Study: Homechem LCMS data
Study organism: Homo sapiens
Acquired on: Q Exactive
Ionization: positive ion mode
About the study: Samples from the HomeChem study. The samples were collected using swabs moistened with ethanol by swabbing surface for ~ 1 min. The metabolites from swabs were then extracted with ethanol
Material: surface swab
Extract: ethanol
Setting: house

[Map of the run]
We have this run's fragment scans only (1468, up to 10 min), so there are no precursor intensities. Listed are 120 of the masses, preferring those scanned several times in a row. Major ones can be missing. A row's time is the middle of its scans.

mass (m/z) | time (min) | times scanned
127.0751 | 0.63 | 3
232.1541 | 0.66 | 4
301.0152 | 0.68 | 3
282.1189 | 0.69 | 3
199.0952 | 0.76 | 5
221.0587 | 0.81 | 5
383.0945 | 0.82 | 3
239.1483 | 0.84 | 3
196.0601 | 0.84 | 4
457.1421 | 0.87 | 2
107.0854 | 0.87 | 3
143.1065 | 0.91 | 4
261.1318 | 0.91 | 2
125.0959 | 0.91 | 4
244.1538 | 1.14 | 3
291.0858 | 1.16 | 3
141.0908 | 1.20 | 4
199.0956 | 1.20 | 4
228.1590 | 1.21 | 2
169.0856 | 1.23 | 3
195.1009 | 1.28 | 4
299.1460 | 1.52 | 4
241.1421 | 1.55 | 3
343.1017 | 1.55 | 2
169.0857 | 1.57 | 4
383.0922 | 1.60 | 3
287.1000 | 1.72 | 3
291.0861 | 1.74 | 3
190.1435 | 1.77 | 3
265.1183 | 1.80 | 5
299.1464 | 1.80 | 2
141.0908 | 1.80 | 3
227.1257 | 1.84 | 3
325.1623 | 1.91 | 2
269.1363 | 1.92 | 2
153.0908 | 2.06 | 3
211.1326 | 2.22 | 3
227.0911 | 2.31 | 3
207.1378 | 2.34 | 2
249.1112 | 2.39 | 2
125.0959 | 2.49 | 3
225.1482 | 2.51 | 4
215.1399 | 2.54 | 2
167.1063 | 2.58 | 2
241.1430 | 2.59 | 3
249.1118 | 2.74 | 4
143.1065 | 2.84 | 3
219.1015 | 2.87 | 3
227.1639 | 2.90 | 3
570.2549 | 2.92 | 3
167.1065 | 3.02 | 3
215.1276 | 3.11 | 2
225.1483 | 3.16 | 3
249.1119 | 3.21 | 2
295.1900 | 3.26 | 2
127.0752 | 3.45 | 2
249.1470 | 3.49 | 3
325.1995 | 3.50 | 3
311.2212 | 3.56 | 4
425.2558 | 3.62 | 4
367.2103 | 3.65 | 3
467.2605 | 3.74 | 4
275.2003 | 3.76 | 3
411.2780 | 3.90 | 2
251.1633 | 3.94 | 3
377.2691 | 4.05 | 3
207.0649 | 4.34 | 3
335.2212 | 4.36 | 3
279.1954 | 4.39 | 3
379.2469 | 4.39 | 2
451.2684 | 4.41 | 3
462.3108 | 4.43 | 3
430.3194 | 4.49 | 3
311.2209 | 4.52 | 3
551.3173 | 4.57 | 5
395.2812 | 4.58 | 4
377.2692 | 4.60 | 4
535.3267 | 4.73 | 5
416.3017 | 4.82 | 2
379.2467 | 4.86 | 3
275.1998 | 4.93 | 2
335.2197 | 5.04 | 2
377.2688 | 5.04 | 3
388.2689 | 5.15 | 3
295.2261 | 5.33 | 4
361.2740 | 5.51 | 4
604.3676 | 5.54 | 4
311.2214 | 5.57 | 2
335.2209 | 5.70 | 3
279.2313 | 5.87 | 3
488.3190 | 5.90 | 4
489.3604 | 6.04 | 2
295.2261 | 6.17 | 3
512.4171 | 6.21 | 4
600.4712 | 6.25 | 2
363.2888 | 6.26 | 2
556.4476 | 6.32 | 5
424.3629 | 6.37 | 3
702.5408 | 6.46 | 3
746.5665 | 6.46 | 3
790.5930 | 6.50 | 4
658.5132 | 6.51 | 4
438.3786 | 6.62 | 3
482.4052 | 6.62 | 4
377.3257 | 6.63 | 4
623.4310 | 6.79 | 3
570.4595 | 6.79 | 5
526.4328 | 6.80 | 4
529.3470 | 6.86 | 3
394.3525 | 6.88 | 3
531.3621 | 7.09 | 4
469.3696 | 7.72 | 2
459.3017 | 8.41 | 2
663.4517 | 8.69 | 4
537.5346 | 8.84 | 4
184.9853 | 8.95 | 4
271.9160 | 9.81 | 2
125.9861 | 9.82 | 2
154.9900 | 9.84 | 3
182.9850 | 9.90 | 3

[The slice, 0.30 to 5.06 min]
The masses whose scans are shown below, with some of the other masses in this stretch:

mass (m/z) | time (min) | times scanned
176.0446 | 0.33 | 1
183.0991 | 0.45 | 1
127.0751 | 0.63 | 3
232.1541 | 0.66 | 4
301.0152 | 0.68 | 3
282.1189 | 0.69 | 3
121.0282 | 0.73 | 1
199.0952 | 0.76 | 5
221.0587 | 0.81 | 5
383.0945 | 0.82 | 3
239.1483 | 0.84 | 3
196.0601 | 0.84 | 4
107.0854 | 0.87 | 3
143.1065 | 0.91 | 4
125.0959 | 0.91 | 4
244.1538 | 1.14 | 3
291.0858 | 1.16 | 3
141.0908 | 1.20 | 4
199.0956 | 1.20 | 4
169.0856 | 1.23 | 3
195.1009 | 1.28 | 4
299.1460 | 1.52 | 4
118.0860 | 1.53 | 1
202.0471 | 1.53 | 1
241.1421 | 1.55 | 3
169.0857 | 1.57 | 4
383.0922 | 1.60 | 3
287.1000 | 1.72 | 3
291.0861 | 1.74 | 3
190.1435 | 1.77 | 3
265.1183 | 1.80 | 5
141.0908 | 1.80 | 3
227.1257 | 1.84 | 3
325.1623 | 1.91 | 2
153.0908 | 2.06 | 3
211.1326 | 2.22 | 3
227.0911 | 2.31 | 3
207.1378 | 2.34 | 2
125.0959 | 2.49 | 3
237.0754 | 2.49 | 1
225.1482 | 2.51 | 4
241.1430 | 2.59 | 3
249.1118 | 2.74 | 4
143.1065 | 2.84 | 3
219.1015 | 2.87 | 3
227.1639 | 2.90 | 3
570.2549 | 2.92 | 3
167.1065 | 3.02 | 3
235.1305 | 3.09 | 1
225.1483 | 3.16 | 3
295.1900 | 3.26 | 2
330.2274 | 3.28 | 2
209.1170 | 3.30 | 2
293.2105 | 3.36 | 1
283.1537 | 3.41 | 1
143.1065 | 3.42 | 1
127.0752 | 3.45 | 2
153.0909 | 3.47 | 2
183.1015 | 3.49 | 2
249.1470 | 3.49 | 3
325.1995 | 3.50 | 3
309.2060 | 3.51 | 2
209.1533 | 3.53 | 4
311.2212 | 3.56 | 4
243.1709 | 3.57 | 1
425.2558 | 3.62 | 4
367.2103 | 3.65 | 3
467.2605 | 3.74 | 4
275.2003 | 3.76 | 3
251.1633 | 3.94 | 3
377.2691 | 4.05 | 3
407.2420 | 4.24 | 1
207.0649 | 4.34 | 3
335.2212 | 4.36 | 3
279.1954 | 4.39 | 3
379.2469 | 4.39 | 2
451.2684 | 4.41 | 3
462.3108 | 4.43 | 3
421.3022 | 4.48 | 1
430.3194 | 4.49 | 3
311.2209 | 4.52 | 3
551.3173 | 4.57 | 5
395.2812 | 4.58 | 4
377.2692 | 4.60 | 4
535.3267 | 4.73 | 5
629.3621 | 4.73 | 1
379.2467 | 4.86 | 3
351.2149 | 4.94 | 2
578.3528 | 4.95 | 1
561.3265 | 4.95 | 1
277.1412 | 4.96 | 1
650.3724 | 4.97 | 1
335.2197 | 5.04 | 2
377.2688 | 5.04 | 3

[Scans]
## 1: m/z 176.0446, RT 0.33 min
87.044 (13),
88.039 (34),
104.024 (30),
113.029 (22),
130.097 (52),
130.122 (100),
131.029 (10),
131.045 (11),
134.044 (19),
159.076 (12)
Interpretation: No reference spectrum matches. Formula: undetermined.

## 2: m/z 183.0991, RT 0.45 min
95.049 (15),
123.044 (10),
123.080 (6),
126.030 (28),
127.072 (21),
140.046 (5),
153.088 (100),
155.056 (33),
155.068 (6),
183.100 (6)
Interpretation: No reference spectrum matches. Formula: undetermined. Mass differences fit CH2O to 153.088.

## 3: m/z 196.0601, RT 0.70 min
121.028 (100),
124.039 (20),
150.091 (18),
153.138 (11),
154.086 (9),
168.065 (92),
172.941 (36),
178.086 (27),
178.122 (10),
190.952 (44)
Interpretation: Tentatively m-Hydroxyhippuric acid, O=C(O)CNC(=O)c1cccc(O)c1 (C9H9NO4, [M+H]+).
Peak formulas, by exact mass: m/z 168.065 C8H10NO3+ (CO lost) | m/z 124.039 C6H6NO2+ (C3H4O2 lost) | m/z 121.028 C7H5O2+ (C2H5NO2 lost)
Ranked candidates for C9H9NO4 [M+H]+: m-Hydroxyhippuric acid, O=C(O)CNC(=O)c1cccc(O)c1 0.69 | something else 0.31

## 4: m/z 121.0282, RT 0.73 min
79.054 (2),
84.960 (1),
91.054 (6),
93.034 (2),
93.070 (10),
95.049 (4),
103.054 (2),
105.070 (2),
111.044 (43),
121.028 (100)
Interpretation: Ion formula C7H5O2+; adduct and structure open. Possibly formed in the source.

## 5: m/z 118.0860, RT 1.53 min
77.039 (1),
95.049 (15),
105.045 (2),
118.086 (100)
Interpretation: Best ion formula, uncertain: C5H12NO2+.

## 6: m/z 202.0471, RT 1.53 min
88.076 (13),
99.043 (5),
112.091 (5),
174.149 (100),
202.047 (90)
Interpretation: Best ion formula, uncertain: C9H9NNaO3+. Another ion of the same compound would help confirm this.

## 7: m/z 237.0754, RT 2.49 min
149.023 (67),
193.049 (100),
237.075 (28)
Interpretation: Ion formula C12H13O5+; adduct and structure open.
Peak formulas, by exact mass: m/z 237.075 C12H13O5+ precursor | m/z 193.049 C10H9O4+ (C2H4O lost) | m/z 149.023 C8H5O3+ (C4H8O2 lost)

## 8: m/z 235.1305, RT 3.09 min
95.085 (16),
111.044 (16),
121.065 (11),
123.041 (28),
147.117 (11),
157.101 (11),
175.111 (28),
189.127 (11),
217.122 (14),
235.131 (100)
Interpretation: Best ion formula, uncertain: C12H20NaO3+. Another ion of the same compound would help confirm this.
Peak formulas, by exact mass: m/z 235.131 C12H20NaO3+ precursor | m/z 175.111 C12H15O+ | m/z 157.101 C12H13+ | m/z 147.117 C11H15+ | m/z 123.041 C5H8NaO2+ | m/z 121.065 C8H9O+ | m/z 111.044 C6H7O2+ | m/z 95.085 C7H11+

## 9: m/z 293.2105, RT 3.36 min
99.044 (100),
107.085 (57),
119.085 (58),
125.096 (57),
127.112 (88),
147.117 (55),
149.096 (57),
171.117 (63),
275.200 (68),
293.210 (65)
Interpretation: Ion formula C18H29O3+; adduct and structure open.
Peak formulas, by exact mass: m/z 293.210 C18H29O3+ precursor | m/z 275.200 C18H27O2+ (H2O lost) | m/z 149.096 C10H13O+ | m/z 147.117 C11H15+ | m/z 127.112 C8H15O+ | m/z 119.085 C9H11+ | m/z 107.085 C8H11+ | m/z 99.044 C5H7O2+

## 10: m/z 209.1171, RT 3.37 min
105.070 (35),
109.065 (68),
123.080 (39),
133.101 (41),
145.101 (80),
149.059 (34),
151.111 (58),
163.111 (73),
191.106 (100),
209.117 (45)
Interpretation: Ion formula C12H17O3+; adduct and structure open.
Peak formulas, by exact mass: m/z 209.117 C12H17O3+ precursor | m/z 191.106 C12H15O2+ (H2O lost) | m/z 163.111 C11H15O+ (CH2O2 lost) | m/z 151.111 C10H15O+ (C2H2O2 lost) | m/z 149.059 C9H9O2+ (C3H8O lost) | m/z 145.101 C11H13+ (CH2O2 + H2O lost) | m/z 133.101 C10H13+ (C2H4O3 lost) | m/z 123.080 C8H11O+ (C4H6O2 lost) | m/z 109.065 C7H9O+ | m/z 105.070 C8H9+

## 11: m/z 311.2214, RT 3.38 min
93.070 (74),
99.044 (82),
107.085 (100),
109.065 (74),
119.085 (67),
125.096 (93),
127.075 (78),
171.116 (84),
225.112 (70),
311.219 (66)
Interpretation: Ion formula C18H31O4+; adduct and structure open.
Peak formulas, by exact mass: m/z 311.219 C18H31O4+ precursor | m/z 225.112 C12H17O4+ (C6H14 lost) | m/z 171.116 C13H15+ | m/z 127.075 C7H11O2+ | m/z 119.085 C9H11+ | m/z 109.065 C7H9O+ | m/z 107.085 C8H11+ | m/z 99.044 C5H7O2+ | m/z 93.070 C7H9+

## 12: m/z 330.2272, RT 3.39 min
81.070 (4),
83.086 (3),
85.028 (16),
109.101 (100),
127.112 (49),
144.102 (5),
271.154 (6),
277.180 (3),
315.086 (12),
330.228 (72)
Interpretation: Ion formula C17H32NO5+; adduct and structure open.
Peak formulas, by exact mass: m/z 330.228 C17H32NO5+ precursor | m/z 271.154 C14H23O5+ (C3H9N lost) | m/z 144.102 C7H14NO2+ | m/z 127.112 C8H15O+ | m/z 109.101 C8H13+ | m/z 85.028 C4H5O2+

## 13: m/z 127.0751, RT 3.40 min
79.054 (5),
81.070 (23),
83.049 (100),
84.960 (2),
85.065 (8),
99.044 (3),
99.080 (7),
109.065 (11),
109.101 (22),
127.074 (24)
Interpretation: Ion formula C7H11O2+; adduct and structure open.
Peak formulas, by exact mass: m/z 127.074 C7H11O2+ precursor | m/z 109.065 C7H9O+ (H2O lost) | m/z 99.080 C6H11O+ (CO lost) | m/z 85.065 C5H9O+ (C2H2O lost) | m/z 83.049 C5H7O+ (C2H4O lost) | m/z 81.070 C6H9+ (CH2O2 lost) | m/z 79.054 C6H7+ (CH4O2 lost)

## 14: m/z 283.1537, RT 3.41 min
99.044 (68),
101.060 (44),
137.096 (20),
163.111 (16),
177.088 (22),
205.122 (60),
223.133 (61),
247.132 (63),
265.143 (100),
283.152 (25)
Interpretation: Ion formula C15H23O5+; adduct and structure open.
Peak formulas, by exact mass: m/z 283.152 C15H23O5+ precursor | m/z 265.143 C15H21O4+ (H2O lost) | m/z 247.132 C15H19O3+ (2 H2O lost) | m/z 223.133 C13H19O3+ (C2H4O2 lost) | m/z 205.122 C13H17O2+ (C2H6O3 lost) | m/z 163.111 C11H15O+ | m/z 137.096 C9H13O+ | m/z 101.060 C5H9O2+ | m/z 99.044 C5H7O2+

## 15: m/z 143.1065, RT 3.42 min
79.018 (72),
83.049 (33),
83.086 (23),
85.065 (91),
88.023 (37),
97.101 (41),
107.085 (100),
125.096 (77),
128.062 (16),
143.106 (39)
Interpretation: Ion formula C8H15O2+; adduct and structure open.
Peak formulas, by exact mass: m/z 143.106 C8H15O2+ precursor | m/z 107.085 C8H11+ (2 H2O lost) | m/z 97.101 C7H13+ (CH2O2 lost) | m/z 85.065 C5H9O+ (C3H6O lost) | m/z 83.086 C6H11+ (C2H4O2 lost) | m/z 83.049 C5H7O+ (C3H8O lost)

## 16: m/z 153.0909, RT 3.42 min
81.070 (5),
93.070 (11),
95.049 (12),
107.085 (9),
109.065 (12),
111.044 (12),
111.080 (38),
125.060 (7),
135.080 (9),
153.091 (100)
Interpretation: Ion formula C9H13O2+; adduct and structure open.
Peak formulas, by exact mass: m/z 153.091 C9H13O2+ precursor | m/z 125.060 C7H9O2+ (C2H4 lost) | m/z 111.080 C7H11O+ (C2H2O lost) | m/z 111.044 C6H7O2+ (C3H6 lost) | m/z 109.065 C7H9O+ (C2H4O lost) | m/z 107.085 C8H11+ (CH2O2 lost) | m/z 95.049 C6H7O+ (C3H6O lost) | m/z 93.070 C7H9+ (C2H4O2 lost) | m/z 81.070 C6H9+ (C3H4O2 lost)

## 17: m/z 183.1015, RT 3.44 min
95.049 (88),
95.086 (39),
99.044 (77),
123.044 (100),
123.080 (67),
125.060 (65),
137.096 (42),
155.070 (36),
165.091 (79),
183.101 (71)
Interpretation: Ion formula C10H15O3+; adduct and structure open.
Peak formulas, by exact mass: m/z 183.101 C10H15O3+ precursor | m/z 165.091 C10H13O2+ (H2O lost) | m/z 155.070 C8H11O3+ (C2H4 lost) | m/z 137.096 C9H13O+ (CH2O2 lost) | m/z 125.060 C7H9O2+ (C3H6O lost) | m/z 123.080 C8H11O+ (C2H4O2 lost) | m/z 123.044 C7H7O2+ (C3H8O lost) | m/z 99.044 C5H7O2+ (C5H8O lost) | m/z 95.086 C7H11+ (C3H4O3 lost) | m/z 95.049 C6H7O+ (C4H8O2 lost)

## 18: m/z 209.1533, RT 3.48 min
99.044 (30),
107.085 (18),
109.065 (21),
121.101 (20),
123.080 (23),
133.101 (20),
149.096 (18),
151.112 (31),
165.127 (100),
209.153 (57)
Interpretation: Ion formula C13H21O2+; adduct and structure open.
Peak formulas, by exact mass: m/z 209.153 C13H21O2+ precursor | m/z 165.127 C11H17O+ (C2H4O lost) | m/z 151.112 C10H15O+ (C3H6O lost) | m/z 149.096 C10H13O+ (C3H8O lost) | m/z 133.101 C10H13+ (C3H8O2 lost) | m/z 123.080 C8H11O+ (C5H10O lost) | m/z 109.065 C7H9O+ | m/z 107.085 C8H11+ | m/z 99.044 C5H7O2+

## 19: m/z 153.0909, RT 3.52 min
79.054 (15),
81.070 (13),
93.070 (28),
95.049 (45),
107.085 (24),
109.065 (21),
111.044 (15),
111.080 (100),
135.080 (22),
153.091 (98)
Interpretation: Ion formula C9H13O2+; adduct and structure open.
Peak formulas, by exact mass: m/z 153.091 C9H13O2+ precursor | m/z 111.080 C7H11O+ (C2H2O lost) | m/z 111.044 C6H7O2+ (C3H6 lost) | m/z 109.065 C7H9O+ (C2H4O lost) | m/z 107.085 C8H11+ (CH2O2 lost) | m/z 95.049 C6H7O+ (C3H6O lost) | m/z 93.070 C7H9+ (C2H4O2 lost) | m/z 81.070 C6H9+ (C3H4O2 lost) | m/z 79.054 C6H7+ (C3H6O2 lost)

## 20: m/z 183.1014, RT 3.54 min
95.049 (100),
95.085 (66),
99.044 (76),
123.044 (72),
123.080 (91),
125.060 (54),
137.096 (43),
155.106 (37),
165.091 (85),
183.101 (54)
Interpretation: Ion formula C10H15O3+; adduct and structure open.
Peak formulas, by exact mass: m/z 183.101 C10H15O3+ precursor | m/z 165.091 C10H13O2+ (H2O lost) | m/z 155.106 C9H15O2+ (CO lost) | m/z 137.096 C9H13O+ (CH2O2 lost) | m/z 125.060 C7H9O2+ (C3H6O lost) | m/z 123.080 C8H11O+ (C2H4O2 lost) | m/z 123.044 C7H7O2+ (C3H8O lost) | m/z 99.044 C5H7O2+ (C5H8O lost) | m/z 95.085 C7H11+ (C3H4O3 lost) | m/z 95.049 C6H7O+ (C4H8O2 lost)

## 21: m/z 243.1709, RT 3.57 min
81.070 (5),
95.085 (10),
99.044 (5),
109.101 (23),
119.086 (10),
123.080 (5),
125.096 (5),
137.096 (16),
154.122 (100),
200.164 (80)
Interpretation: Likely formula C12H22N2O3 ([M+H]+, ion C12H23N2O3+).
Peak formulas, by exact mass: m/z 200.164 C11H22NO2+ (HNCO lost) | m/z 154.122 C9H16NO+ (C3H7NO2 lost) | m/z 137.096 C9H13O+ | m/z 123.080 C8H11O+ | m/z 119.086 C9H11+ | m/z 109.101 C8H13+ | m/z 99.044 C5H7O2+ | m/z 95.085 C7H11+ | m/z 81.070 C6H9+

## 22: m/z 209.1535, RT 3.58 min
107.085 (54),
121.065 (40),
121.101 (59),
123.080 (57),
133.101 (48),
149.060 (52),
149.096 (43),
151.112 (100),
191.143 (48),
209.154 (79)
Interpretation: Ion formula C13H21O2+; adduct and structure open.
Peak formulas, by exact mass: m/z 209.154 C13H21O2+ precursor | m/z 191.143 C13H19O+ (H2O lost) | m/z 151.112 C10H15O+ (C3H6O lost) | m/z 149.096 C10H13O+ (C3H8O lost) | m/z 133.101 C10H13+ (C3H8O2 lost) | m/z 123.080 C8H11O+ (C5H10O lost) | m/z 121.065 C8H9O+ (C5H12O lost) | m/z 107.085 C8H11+

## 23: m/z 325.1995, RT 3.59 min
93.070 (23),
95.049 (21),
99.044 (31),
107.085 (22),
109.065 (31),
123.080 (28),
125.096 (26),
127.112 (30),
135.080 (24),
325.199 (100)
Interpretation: Ion formula C18H29O5+; adduct and structure open.
Peak formulas, by exact mass: m/z 325.199 C18H29O5+ precursor | m/z 127.112 C8H15O+ | m/z 123.080 C8H11O+ | m/z 109.065 C7H9O+ | m/z 107.085 C8H11+ | m/z 99.044 C5H7O2+ | m/z 95.049 C6H7O+ | m/z 93.070 C7H9+

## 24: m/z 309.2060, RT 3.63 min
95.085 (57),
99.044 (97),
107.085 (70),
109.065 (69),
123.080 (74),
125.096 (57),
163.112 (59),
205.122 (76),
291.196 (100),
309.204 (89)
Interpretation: Ion formula C18H29O4+; adduct and structure open.
Peak formulas, by exact mass: m/z 309.204 C18H29O4+ precursor | m/z 291.196 C18H27O3+ (H2O lost) | m/z 205.122 C13H17O2+ | m/z 163.112 C11H15O+ | m/z 123.080 C8H11O+ | m/z 109.065 C7H9O+ | m/z 107.085 C8H11+ | m/z 99.044 C5H7O2+ | m/z 95.085 C7H11+

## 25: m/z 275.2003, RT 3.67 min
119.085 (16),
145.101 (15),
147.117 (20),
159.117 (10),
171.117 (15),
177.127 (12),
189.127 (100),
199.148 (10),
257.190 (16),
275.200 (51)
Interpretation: Ion formula C18H27O2+; adduct and structure open.
Peak formulas, by exact mass: m/z 275.200 C18H27O2+ precursor | m/z 257.190 C18H25O+ (H2O lost) | m/z 199.148 C15H19+ (C3H8O2 lost) | m/z 189.127 C13H17O+ (C5H10O lost) | m/z 177.127 C12H17O+ (C6H10O lost) | m/z 171.117 C13H15+ | m/z 159.117 C12H15+ | m/z 147.117 C11H15+ | m/z 145.101 C11H13+ | m/z 119.085 C9H11+

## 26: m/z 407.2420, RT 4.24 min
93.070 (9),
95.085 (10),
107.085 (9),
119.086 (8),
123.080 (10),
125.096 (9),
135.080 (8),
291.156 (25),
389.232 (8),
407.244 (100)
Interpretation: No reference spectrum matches. Formula: undetermined. Mass differences fit H2O to 389.232. Small ions: 119.086 C9H11+, 107.085 C8H11+, 95.085 C7H11+, 93.070 C7H9+.

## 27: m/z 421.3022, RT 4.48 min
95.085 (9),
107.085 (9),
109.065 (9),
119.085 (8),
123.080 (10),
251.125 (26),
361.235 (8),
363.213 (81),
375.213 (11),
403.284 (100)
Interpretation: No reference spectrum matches. Formula: undetermined. Small ions: 123.080 C8H11O+, 119.085 C9H11+, 107.085 C8H11+, 95.085 C7H11+.

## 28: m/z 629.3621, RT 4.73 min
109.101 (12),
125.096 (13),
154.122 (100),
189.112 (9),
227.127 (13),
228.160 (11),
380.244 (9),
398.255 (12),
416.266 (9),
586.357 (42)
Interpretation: Likely formula C31H52N2O11 ([M+H]+, ion C31H53N2O11+).
Peak formulas, by exact mass: m/z 586.357 C30H52NO10+ (HNCO lost) | m/z 398.255 C21H36NO6+ | m/z 380.244 C21H34NO5+ | m/z 228.160 C12H22NO3+ | m/z 227.127 C12H19O4+ | m/z 189.112 C9H17O4+ | m/z 154.122 C9H16NO+ | m/z 109.101 C8H13+

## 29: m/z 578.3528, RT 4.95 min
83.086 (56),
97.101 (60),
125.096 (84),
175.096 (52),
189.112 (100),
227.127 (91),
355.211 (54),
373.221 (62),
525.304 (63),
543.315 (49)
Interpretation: Best ion formula, uncertain: C28H52NO11+.
Peak formulas, by exact mass: m/z 543.315 C28H47O10+ (H2O + NH3 lost) | m/z 525.304 C28H45O9+ (2 H2O + NH3 lost) | m/z 373.221 C19H33O7+ | m/z 355.211 C19H31O6+ | m/z 227.127 C12H19O4+ | m/z 189.112 C9H17O4+ | m/z 175.096 C8H15O4+ | m/z 97.101 C7H13+ | m/z 83.086 C6H11+

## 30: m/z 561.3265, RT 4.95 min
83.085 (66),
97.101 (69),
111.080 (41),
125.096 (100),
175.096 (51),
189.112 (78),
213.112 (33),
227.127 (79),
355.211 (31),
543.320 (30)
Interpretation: Best ion formula, uncertain: C28H49O11+.
Peak formulas, by exact mass: m/z 355.211 C19H31O6+ | m/z 227.127 C12H19O4+ | m/z 213.112 C11H17O4+ | m/z 189.112 C9H17O4+ | m/z 175.096 C8H15O4+ | m/z 111.080 C7H11O+ | m/z 97.101 C7H13+ | m/z 83.085 C6H11+

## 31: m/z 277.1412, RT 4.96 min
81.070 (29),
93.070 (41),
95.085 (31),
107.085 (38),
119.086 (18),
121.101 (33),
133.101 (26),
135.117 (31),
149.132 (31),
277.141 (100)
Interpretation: Likely formula C14H22O4 ([M+Na]+, ion C14H22NaO4+). This scan alone may not settle the call.
Peak formulas, by exact mass: m/z 277.141 C14H22NaO4+ precursor | m/z 149.132 C11H17+ | m/z 135.117 C10H15+ | m/z 133.101 C10H13+ | m/z 119.086 C9H11+ | m/z 107.085 C8H11+ | m/z 95.085 C7H11+ | m/z 93.070 C7H9+ | m/z 81.070 C6H9+

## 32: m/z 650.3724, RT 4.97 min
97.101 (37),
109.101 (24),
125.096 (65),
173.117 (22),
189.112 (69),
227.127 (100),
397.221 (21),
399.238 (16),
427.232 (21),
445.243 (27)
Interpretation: Best ion formula, uncertain: C31H56NO13+.
Peak formulas, by exact mass: m/z 445.243 C22H37O9+ | m/z 427.232 C22H35O8+ | m/z 399.238 C21H35O7+ | m/z 397.221 C21H33O7+ | m/z 227.127 C12H19O4+ | m/z 189.112 C9H17O4+ | m/z 173.117 C9H17O3+ | m/z 109.101 C8H13+ | m/z 97.101 C7H13+

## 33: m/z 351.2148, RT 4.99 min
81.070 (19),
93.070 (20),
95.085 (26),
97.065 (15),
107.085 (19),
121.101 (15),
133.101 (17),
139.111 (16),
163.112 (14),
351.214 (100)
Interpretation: Best ion formula, uncertain: C18H32NaO5+.
Peak formulas, by exact mass: m/z 351.214 C18H32NaO5+ precursor | m/z 163.112 C11H15O+ | m/z 139.111 C9H15O+ | m/z 133.101 C10H13+ | m/z 107.085 C8H11+ | m/z 97.065 C6H9O+ | m/z 95.085 C7H11+ | m/z 93.070 C7H9+ | m/z 81.070 C6H9+

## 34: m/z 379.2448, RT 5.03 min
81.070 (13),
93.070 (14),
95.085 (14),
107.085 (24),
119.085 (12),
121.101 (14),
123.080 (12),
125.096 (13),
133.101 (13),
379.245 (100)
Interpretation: Likely formula C22H34O5 ([M+H]+, ion C22H35O5+).
Peak formulas, by exact mass: m/z 379.245 C22H35O5+ precursor | m/z 133.101 C10H13+ | m/z 123.080 C8H11O+ | m/z 119.085 C9H11+ | m/z 107.085 C8H11+ | m/z 95.085 C7H11+ | m/z 93.070 C7H9+ | m/z 81.070 C6H9+

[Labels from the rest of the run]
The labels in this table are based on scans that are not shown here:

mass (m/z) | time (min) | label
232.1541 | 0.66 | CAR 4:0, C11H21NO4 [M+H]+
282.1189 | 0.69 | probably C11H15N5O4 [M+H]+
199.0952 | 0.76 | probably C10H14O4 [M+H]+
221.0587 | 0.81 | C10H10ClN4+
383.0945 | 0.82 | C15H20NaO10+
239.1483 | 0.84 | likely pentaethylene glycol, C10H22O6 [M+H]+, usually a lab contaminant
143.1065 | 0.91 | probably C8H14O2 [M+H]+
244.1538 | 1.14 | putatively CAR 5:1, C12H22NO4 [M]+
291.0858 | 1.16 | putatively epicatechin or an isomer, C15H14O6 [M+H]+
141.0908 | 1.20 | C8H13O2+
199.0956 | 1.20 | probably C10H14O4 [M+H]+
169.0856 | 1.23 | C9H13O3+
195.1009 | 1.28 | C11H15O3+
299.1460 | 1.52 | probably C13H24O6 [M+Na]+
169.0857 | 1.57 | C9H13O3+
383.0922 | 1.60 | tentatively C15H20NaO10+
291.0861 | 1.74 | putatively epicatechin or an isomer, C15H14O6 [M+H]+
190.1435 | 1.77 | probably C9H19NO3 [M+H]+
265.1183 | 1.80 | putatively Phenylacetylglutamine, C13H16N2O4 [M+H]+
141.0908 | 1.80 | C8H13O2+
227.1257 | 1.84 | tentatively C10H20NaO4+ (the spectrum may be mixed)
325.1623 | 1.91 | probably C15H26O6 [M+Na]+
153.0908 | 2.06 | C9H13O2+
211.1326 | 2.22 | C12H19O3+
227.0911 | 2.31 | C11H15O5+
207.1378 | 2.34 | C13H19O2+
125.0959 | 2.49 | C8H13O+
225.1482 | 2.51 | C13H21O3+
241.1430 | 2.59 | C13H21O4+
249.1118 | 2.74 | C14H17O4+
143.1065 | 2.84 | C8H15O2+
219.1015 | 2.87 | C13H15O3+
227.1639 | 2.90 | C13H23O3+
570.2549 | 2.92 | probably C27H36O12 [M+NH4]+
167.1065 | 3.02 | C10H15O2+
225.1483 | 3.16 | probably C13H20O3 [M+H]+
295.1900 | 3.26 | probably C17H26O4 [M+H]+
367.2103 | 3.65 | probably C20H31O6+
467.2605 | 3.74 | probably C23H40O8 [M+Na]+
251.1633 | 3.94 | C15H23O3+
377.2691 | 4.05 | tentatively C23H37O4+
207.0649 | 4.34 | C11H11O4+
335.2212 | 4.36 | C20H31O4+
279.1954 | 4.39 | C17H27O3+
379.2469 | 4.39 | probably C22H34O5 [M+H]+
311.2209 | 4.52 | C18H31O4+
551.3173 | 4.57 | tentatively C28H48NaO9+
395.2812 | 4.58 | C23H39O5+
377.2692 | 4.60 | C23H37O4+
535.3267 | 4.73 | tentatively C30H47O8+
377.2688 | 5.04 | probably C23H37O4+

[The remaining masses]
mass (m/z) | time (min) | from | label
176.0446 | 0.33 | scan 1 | unassigned
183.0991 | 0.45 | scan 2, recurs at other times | unassigned (perhaps background, or a peak's tail)
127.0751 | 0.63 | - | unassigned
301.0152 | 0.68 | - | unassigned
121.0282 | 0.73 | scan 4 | probably C7H5O2+
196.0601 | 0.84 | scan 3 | tentatively m-Hydroxyhippuric acid, C9H9NO4 [M+H]+
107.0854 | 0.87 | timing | probably [M+H-2H2O]+ of the molecule that gives 143.1065 (C8H14O2)
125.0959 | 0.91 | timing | probably [M+H-H2O]+ of the molecule that gives 143.1065 (C8H14O2)
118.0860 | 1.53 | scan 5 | tentatively C5H12NO2+
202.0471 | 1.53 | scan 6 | tentatively C9H9NNaO3+
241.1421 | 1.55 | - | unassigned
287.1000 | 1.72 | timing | probably [M+Na]+ of the molecule that gives 265.1183 (putatively Phenylacetylglutamine)
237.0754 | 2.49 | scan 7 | C12H13O5+
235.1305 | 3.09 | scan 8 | tentatively C12H20NaO3+
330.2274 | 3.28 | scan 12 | C17H32NO5+
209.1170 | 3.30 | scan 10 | C12H17O3+
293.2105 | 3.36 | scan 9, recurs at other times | C18H29O3+ (perhaps background, or a peak's tail)
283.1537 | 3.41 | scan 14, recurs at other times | C15H23O5+ (perhaps background, or a peak's tail)
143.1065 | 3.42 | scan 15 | C8H15O2+
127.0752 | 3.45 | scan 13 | C7H11O2+
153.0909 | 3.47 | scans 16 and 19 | C9H13O2+
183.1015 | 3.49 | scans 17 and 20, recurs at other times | C10H15O3+ (perhaps background, or a peak's tail)
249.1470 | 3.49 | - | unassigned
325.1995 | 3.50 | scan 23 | C18H29O5+
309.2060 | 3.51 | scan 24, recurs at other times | C18H29O4+ (perhaps background, or a peak's tail)
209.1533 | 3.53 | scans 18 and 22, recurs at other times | C13H21O2+ (perhaps background, or a peak's tail)
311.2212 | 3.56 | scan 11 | C18H31O4+
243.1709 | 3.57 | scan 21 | probably C12H22N2O3 [M+H]+
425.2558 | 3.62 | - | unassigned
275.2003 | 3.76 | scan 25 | C18H27O2+
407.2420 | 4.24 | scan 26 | unassigned
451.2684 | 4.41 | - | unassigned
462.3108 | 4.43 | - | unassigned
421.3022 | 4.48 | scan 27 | unassigned
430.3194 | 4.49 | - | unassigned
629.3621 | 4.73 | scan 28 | probably C31H52N2O11 [M+H]+
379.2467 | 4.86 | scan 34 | probably C22H34O5 [M+H]+
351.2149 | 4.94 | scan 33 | tentatively C18H32NaO5+
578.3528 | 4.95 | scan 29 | tentatively C28H52NO11+
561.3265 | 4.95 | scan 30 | tentatively C28H49O11+
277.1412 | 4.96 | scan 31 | probably C14H22O4 [M+Na]+
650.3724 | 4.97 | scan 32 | tentatively C31H56NO13+
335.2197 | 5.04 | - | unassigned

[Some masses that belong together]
- At 0.91 min, 3 masses probably come from one molecule, C8H14O2: 143.1065 [M+H]+, 125.0959 [M+H-H2O]+ and 107.0854 [M+H-2H2O]+.
- At 1.80 min, 2 masses probably come from one molecule, putatively Phenylacetylglutamine (C13H16N2O4): 265.1183 [M+H]+ and 287.1000 [M+Na]+.